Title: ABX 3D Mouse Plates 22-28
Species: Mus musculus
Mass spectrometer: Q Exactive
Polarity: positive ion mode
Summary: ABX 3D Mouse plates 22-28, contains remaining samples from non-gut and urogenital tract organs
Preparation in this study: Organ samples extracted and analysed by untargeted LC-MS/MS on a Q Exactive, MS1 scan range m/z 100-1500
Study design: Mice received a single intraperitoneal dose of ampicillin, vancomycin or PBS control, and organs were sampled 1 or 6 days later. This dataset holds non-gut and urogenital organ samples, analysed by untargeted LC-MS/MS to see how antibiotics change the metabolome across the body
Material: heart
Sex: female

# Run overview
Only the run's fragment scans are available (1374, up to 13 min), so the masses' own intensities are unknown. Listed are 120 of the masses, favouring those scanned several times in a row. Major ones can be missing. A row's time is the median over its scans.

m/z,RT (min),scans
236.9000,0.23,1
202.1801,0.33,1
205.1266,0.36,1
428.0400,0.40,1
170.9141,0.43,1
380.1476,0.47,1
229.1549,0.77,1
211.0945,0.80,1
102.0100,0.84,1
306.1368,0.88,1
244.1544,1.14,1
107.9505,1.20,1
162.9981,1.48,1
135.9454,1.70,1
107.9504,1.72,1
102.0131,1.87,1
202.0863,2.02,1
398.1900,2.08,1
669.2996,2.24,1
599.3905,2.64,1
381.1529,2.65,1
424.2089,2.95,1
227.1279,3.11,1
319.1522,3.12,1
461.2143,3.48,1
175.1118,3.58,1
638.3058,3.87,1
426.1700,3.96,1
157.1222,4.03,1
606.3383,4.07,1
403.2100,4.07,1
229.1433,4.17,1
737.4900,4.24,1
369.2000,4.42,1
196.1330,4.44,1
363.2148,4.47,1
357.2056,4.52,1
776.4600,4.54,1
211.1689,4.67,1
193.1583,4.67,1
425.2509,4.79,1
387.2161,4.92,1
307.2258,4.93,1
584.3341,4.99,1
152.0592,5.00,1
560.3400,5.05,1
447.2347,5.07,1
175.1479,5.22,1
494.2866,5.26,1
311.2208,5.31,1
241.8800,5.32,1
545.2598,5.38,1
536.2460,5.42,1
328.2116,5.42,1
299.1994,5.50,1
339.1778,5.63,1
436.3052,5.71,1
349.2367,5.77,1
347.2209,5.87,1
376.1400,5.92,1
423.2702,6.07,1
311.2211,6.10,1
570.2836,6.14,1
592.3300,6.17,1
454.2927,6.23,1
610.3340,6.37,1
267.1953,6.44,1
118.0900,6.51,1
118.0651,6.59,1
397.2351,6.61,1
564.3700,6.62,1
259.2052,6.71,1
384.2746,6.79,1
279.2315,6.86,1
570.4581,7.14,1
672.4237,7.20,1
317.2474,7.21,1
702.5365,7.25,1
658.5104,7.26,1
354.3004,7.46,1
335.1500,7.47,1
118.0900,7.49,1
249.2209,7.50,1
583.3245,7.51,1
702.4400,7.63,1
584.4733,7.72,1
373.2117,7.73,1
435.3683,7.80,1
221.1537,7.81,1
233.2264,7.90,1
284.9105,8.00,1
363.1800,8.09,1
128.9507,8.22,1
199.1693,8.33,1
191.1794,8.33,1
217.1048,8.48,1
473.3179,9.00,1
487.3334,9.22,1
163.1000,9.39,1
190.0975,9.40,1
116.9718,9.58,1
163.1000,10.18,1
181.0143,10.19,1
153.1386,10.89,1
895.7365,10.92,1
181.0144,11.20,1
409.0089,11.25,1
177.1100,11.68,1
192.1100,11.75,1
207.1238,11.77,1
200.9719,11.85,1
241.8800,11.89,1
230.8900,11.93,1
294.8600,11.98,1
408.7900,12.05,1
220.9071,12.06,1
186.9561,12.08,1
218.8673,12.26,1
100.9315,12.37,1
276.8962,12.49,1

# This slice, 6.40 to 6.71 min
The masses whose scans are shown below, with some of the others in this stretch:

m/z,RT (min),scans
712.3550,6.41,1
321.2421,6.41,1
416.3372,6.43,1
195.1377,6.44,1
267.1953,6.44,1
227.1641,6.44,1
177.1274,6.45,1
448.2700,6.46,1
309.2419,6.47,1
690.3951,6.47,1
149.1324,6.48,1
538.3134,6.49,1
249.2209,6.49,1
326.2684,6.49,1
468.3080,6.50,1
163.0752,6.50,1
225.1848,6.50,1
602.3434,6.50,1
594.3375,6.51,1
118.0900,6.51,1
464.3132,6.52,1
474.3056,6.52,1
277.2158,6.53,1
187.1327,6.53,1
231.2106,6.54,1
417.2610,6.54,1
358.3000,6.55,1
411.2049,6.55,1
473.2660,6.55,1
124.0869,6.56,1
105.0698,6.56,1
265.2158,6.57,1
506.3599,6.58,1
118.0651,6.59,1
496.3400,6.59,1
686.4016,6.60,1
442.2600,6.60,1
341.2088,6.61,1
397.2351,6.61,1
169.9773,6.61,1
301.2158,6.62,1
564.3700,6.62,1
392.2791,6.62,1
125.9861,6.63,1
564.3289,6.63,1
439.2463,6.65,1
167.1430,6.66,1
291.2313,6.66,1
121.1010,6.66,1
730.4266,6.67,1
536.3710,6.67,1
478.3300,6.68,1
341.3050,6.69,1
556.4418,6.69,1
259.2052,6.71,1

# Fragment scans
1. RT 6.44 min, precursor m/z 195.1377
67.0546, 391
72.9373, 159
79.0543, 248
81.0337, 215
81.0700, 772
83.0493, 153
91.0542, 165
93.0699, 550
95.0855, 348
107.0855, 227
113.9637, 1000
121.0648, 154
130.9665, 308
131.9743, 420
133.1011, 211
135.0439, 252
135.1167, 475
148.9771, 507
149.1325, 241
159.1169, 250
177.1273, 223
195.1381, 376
Likely formula C12H18O2 ([M+H]+, ion C12H19O2+). Likely class: Lactones.
Fragment ions: m/z 67.0546 C5H7+; m/z 79.0543 C6H7+; m/z 81.0337 C5H5O+; m/z 81.0700 C6H9+; m/z 83.0493 C5H7O+; m/z 91.0542 C7H7+; m/z 93.0699 C7H9+; m/z 95.0855 C7H11+; m/z 107.0855 C8H11+; m/z 121.0648 C8H9O+; m/z 133.1011 C10H13+; m/z 135.1167 C10H15+; m/z 149.1325 C11H17+; m/z 159.1169 C12H15+; m/z 177.1273 C12H17O+; m/z 195.1381 C12H19O2+ (precursor)

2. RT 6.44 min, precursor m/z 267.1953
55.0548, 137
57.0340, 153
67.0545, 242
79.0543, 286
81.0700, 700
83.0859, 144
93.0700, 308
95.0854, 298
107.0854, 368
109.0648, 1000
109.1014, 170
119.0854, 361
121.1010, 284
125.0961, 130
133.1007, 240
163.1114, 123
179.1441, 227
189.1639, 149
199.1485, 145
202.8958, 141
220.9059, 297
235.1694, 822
Tentatively the lipid FA 15:3;O methyl ester (C16H26O3, [M+H]+).
Fragment ions: m/z 55.0548 C4H7+; m/z 57.0340 C3H5O+; m/z 67.0545 C5H7+; m/z 79.0543 C6H7+; m/z 81.0700 C6H9+; m/z 83.0859 C6H11+; m/z 93.0700 C7H9+; m/z 95.0854 C7H11+; m/z 107.0854 C8H11+; m/z 109.0648 C7H9O+; m/z 109.1014 C8H13+; m/z 119.0854 C9H11+; m/z 121.1010 C9H13+; m/z 125.0961 C8H13O+; m/z 133.1007 C10H13+; m/z 163.1114 C11H15O+; m/z 189.1639 C14H21+; m/z 199.1485 C15H19+; m/z 235.1694 C15H23O2+

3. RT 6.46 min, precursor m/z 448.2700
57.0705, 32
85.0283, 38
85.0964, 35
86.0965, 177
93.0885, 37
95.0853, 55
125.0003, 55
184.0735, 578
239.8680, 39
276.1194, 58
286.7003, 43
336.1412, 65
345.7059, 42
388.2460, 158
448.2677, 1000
Small ions: 95.0853 C7H11+, 86.0965 C5H12N+, 85.0283 C4H5O2+, 57.0705 C4H9+. Formula: undetermined. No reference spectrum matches.

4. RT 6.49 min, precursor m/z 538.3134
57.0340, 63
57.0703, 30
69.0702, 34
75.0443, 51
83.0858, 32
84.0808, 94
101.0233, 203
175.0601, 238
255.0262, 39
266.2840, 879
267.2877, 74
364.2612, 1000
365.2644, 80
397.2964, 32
Tentatively the lipid PE O-20:2;O2 (C25H48NO9P, [M+H]+).
Fragment ions: m/z 57.0340 C3H5O+; m/z 75.0443 C3H7O2+; m/z 84.0808 C5H10N+; m/z 101.0233 C4H5O3+; m/z 175.0601 C7H11O5+; m/z 266.2840 C18H36N+; m/z 364.2612 C18H39NO4P+

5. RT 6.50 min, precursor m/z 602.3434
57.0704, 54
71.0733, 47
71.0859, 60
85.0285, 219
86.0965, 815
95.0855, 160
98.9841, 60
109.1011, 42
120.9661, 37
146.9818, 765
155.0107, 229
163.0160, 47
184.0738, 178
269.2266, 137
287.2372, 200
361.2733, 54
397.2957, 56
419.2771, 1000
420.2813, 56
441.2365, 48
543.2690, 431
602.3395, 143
Tentatively the lipid PC 20:1;O (C28H54NO9P, [M+Na]+).
Fragment ions: m/z 57.0704 C4H9+; m/z 71.0859 C5H11+; m/z 85.0285 C4H5O2+; m/z 86.0965 C5H12N+; m/z 95.0855 C7H11+; m/z 109.1011 C8H13+; m/z 146.9818 C2H5NaO4P+; m/z 269.2266 C20H29+; m/z 287.2372 C20H31O+; m/z 361.2733 C23H37O3+; m/z 397.2957 C23H41O5+; m/z 419.2771 C23H40NaO5+; m/z 441.2365 C21H39NaO6P+; m/z 543.2690 C25H45NaO9P+; m/z 602.3395 C28H54NNaO9P+ (precursor)

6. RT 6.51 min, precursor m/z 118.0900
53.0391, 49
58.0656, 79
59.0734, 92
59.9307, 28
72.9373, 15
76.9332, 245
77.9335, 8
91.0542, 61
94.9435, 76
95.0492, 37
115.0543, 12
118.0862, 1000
Formula: undetermined. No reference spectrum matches.

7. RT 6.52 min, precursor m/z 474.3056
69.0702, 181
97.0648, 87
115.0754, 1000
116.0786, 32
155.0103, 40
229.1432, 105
Tentatively 1,8,15,22-tetraoxacyclooctacosane-2,9,16,23-tetrone, O=C1CCCCCOC(=O)CCCCCOC(=O)CCCCCOC(=O)CCCCCO1 (C24H40O8, [M+NH4]+).
Ranked candidates for C24H40O8 [M+NH4]+: 1,8,15,22-tetraoxacyclooctacosane-2,9,16,23-tetrone, O=C1CCCCCOC(=O)CCCCCOC(=O)CCCCCOC(=O)CCCCCO1 (55%); CC1CCCC(=O)OC(C)CCCC(=O)OC(C)CCCC(=O)OC(C)CCCC(=O)O1 (in silico) (4%); other (41%)
Fragment ions: m/z 69.0702 C5H9+; m/z 97.0648 C6H9O+; m/z 115.0754 C6H11O2+; m/z 229.1432 C12H21O4+

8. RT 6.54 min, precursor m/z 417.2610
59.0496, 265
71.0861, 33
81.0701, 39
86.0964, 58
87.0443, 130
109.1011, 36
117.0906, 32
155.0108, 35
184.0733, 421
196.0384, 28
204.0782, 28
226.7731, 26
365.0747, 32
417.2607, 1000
Small ions: 109.1011 C8H13+, 87.0443 C4H7O2+, 86.0964 C5H12N+, 81.0701 C6H9+, 71.0861 C5H11+, 59.0496 C3H7O+. Formula: undetermined. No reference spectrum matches.

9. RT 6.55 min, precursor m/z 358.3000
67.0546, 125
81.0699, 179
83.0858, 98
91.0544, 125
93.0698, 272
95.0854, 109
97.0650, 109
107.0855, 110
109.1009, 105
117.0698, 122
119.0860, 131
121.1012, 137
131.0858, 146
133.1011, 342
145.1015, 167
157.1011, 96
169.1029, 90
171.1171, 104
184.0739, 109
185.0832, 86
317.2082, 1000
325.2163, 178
Small ions: 157.1011 C12H13+, 145.1015 C11H13+, 133.1011 C10H13+, 131.0858 C10H11+, 121.1012 C9H13+, 119.0860 C9H11+, 117.0698 C9H9+, 109.1009 C8H13+, 107.0855 C8H11+, 97.0650 C6H9O+, 95.0854 C7H11+, 93.0698 C7H9+, 91.0544 C7H7+, 83.0858 C6H11+, 81.0699 C6H9+, 67.0546 C5H7+. Formula: undetermined. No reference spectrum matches.

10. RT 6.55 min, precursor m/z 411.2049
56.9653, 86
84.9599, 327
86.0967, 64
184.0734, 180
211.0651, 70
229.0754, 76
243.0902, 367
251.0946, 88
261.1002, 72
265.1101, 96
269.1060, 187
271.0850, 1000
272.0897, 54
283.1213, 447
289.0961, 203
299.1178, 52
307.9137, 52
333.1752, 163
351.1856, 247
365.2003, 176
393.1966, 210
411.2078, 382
Mass differences fit CH2O2 to 365.2003. Small ions: 86.0967 C5H12N+. Formula: undetermined. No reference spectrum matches.

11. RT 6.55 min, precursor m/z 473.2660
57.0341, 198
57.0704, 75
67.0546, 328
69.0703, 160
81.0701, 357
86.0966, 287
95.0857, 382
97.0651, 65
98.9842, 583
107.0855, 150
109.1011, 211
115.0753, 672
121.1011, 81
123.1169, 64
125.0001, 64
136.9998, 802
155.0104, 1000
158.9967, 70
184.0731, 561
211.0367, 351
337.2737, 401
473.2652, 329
Small ions: 123.1169 C9H15+, 121.1011 C9H13+, 115.0753 C6H11O2+, 109.1011 C8H13+, 107.0855 C8H11+, 97.0651 C6H9O+, 95.0857 C7H11+, 86.0966 C5H12N+, 81.0701 C6H9+, 69.0703 C5H9+, 67.0546 C5H7+, 57.0704 C4H9+, 57.0341 C3H5O+. Formula: undetermined. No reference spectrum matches.

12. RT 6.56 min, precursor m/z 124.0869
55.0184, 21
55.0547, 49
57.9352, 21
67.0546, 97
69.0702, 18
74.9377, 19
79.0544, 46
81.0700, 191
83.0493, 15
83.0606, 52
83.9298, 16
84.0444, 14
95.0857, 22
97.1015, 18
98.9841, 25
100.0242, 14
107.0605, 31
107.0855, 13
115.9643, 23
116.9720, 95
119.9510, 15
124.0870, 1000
Likely formula C6H9N3 ([M+H]+, ion C6H10N3+).

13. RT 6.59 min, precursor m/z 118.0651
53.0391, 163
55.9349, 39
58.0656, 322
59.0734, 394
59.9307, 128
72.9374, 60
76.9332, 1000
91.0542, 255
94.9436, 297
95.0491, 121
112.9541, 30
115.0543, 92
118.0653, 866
Composition C8H8N+; not identified further.

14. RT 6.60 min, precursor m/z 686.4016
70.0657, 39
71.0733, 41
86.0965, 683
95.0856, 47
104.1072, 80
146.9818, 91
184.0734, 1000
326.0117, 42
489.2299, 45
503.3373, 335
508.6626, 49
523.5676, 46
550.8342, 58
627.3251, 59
Ion formula probably C33H62NNaO10P+.
Fragment ions: m/z 86.0965 C5H12N+; m/z 95.0856 C7H11+; m/z 104.1072 C5H14NO+; m/z 146.9818 C2H5NaO4P+; m/z 503.3373 C30H47O6+; m/z 627.3251 C30H53NaO10P+

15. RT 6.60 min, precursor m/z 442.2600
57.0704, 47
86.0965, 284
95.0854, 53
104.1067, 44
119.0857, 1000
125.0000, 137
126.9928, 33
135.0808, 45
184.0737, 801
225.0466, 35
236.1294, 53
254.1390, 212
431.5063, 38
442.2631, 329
Small ions: 119.0857 C9H11+, 95.0854 C7H11+, 86.0965 C5H12N+. Formula: undetermined. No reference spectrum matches.

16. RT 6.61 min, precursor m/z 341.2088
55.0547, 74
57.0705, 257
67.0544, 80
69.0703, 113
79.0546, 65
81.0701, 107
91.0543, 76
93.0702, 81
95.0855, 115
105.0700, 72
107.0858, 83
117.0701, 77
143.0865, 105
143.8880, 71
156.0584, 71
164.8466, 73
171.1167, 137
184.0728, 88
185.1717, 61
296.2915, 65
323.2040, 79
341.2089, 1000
Small ions: 171.1167 C13H15+, 117.0701 C9H9+, 107.0858 C8H11+, 105.0700 C8H9+, 95.0855 C7H11+, 93.0702 C7H9+, 91.0543 C7H7+, 81.0701 C6H9+, 79.0546 C6H7+, 69.0703 C5H9+, 67.0544 C5H7+, 57.0705 C4H9+, 55.0547 C4H7+. Possible markers: 91.0543 (benzyl or tropylium). Tentative formulas, best first: C15H34O6P+ 0.16. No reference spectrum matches.

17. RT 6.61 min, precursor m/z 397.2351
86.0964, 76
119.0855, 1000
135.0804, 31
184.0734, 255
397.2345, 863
Ion formula probably C23H34NaO4+. This ion alone may not settle the call.
Fragment ions: m/z 119.0855 C9H11+; m/z 397.2345 C23H34NaO4+ (precursor)

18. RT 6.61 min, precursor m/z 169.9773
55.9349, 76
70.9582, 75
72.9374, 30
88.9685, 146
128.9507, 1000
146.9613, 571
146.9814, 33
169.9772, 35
Likely inorganic or metal-containing ion.

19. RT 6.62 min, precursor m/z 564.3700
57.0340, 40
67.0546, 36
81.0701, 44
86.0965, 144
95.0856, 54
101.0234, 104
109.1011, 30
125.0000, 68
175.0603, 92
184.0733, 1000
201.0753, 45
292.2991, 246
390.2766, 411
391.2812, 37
Small ions: 101.0234 C4H5O3+, 95.0856 C7H11+, 86.0965 C5H12N+. Tentative formulas, best first: C35H50NO5+ 0.21. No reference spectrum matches.

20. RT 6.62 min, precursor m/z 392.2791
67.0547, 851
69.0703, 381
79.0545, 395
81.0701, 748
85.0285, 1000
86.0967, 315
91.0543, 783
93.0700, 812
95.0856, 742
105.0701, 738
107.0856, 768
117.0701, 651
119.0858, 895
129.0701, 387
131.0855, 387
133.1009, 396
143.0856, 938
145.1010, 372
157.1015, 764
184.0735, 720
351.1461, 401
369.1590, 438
Tentative formulas, best first: C23H38NO4+ 0.88. Assuming C23H38NO4+: fragment formulas: 157.1015 C12H13+, 145.1010 C11H13+, 143.0856 C11H11+, 133.1009 C10H13+, 131.0855 C10H11+, 129.0701 C10H9+, 119.0858 C9H11+, 117.0701 C9H9+, 107.0856 C8H11+, 105.0701 C8H9+, 95.0856 C7H11+, 93.0700 C7H9+, 91.0543 C7H7+, 86.0967 C5H12N+, 85.0285 C4H5O2+, 81.0701 C6H9+, 79.0545 C6H7+, 69.0703 C5H9+, 67.0547 C5H7+. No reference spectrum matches.

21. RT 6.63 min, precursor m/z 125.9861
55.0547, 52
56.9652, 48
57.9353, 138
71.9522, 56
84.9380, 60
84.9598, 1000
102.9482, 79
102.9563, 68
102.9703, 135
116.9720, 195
Likely inorganic or metal-containing ion.

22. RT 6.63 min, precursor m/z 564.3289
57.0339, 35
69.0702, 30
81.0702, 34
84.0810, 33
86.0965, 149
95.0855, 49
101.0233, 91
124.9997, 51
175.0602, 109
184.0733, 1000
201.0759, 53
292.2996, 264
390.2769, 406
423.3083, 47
Likely formula C27H50NO9P ([M+H]+, ion C27H51NO9P+). Likely class: Glycerophospholipids. A better scan would help confirm this.
Fragment ions: m/z 86.0965 C5H12N+; m/z 95.0855 C7H11+; m/z 101.0233 C4H5O3+; m/z 124.9997 C2H6O4P+; m/z 175.0602 C7H11O5+; m/z 184.0733 C5H15NO4P+; m/z 201.0759 C9H13O5+; m/z 292.2996 C20H38N+; m/z 390.2769 C20H41NO4P+

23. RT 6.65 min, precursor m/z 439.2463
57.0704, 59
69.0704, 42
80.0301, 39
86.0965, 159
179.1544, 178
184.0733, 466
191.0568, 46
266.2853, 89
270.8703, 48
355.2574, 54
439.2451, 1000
Small ions: 86.0965 C5H12N+, 69.0704 C5H9+, 57.0704 C4H9+. Formula: undetermined. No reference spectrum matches.

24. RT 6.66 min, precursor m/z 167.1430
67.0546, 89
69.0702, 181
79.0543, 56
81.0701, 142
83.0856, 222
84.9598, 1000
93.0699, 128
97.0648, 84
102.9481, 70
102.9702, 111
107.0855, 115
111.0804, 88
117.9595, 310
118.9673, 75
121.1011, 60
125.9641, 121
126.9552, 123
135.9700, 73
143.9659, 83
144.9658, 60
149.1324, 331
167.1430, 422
Composition C11H19O+; not identified further. Some main peaks are unassigned, so the spectrum may be mixed.

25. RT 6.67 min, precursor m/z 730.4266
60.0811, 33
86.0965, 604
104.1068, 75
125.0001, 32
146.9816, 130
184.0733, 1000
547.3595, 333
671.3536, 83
Ion formula probably C35H66NNaO11P+. Likely class: Glycerophospholipids.
Fragment ions: m/z 86.0965 C5H12N+; m/z 104.1068 C5H14NO+; m/z 146.9816 C2H5NaO4P+; m/z 671.3536 C32H57NaO11P+

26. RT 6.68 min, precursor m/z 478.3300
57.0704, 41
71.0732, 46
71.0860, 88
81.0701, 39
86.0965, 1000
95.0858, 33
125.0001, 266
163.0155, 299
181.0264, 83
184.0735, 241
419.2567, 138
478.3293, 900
Probably LPC 16:0, C24H50NO7P, as [M+H-H2O]+.
Fragment ions: m/z 57.0704 C4H9+; m/z 71.0860 C5H11+; m/z 86.0965 C5H12N+; m/z 125.0001 C2H6O4P+; m/z 163.0155 C5H8O4P+; m/z 181.0264 C5H10O5P+; m/z 184.0735 C5H15NO4P+; m/z 419.2567 C21H40O6P+; m/z 478.3293 C24H49NO6P+ (precursor)

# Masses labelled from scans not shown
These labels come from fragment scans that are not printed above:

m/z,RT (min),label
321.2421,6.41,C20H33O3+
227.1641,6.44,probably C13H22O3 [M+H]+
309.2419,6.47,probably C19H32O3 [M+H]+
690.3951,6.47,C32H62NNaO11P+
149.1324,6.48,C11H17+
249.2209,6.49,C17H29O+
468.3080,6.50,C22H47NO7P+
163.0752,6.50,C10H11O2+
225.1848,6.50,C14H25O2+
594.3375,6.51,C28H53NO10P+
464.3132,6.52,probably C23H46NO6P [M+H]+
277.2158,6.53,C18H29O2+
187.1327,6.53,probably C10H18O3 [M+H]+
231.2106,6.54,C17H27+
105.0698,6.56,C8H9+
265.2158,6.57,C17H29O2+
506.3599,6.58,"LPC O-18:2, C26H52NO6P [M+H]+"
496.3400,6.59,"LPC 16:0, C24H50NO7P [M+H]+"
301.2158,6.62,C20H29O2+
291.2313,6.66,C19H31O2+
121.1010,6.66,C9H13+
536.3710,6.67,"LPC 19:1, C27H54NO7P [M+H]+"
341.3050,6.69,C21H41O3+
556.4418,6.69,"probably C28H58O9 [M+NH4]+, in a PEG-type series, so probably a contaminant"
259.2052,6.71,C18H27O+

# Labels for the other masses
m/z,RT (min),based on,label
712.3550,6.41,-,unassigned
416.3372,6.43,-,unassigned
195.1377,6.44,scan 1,probably C12H18O2 [M+H]+
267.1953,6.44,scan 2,"tentatively FA 15:3;O methyl ester, C16H26O3 [M+H]+"
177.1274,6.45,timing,probably [M+H-H2O]+ of the molecule that gives 195.1377 (C12H18O2)
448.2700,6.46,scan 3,unassigned
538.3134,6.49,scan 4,"tentatively PE O-20:2;O2, C25H48NO9P [M+H]+"
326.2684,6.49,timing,probably [M+NH4]+ of the molecule that gives 309.2419 (C19H32O3)
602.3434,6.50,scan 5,"tentatively PC 20:1;O, C28H54NO9P [M+Na]+"
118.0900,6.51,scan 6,unassigned
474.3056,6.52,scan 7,"tentatively 1,8,15,22-tetraoxacyclooctacosane-2,9,16,23-tetrone, C24H40O8 [M+NH4]+, usually a lab contaminant"
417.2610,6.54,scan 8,unassigned
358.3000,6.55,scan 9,unassigned
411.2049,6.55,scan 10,unassigned
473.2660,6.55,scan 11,unassigned
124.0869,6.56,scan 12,probably C6H9N3 [M+H]+
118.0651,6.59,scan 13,probably C8H8N+
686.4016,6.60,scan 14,tentatively C33H62NNaO10P+
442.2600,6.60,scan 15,unassigned
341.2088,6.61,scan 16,unassigned
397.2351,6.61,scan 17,tentatively C23H34NaO4+
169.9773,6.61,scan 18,probably an inorganic or metal-containing ion
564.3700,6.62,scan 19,unassigned
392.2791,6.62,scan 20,unassigned
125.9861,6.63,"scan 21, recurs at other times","probably an inorganic or metal-containing ion (perhaps background, or a peak's tail)"
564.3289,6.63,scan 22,probably C27H50NO9P [M+H]+
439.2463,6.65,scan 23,unassigned
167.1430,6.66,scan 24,probably C11H19O+ (the spectrum may be mixed)
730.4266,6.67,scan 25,tentatively C35H66NNaO11P+
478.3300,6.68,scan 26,"likely LPC 16:0, C24H50NO7P [M+H-H2O]+"

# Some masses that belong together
- At 6.44 min, 2 masses probably come from one molecule, C12H18O2: 195.1377 [M+H]+ and 177.1274 [M+H-H2O]+.
- At 6.47 min, 2 masses probably come from one molecule, C19H32O3: 309.2419 [M+H]+ and 326.2684 [M+NH4]+.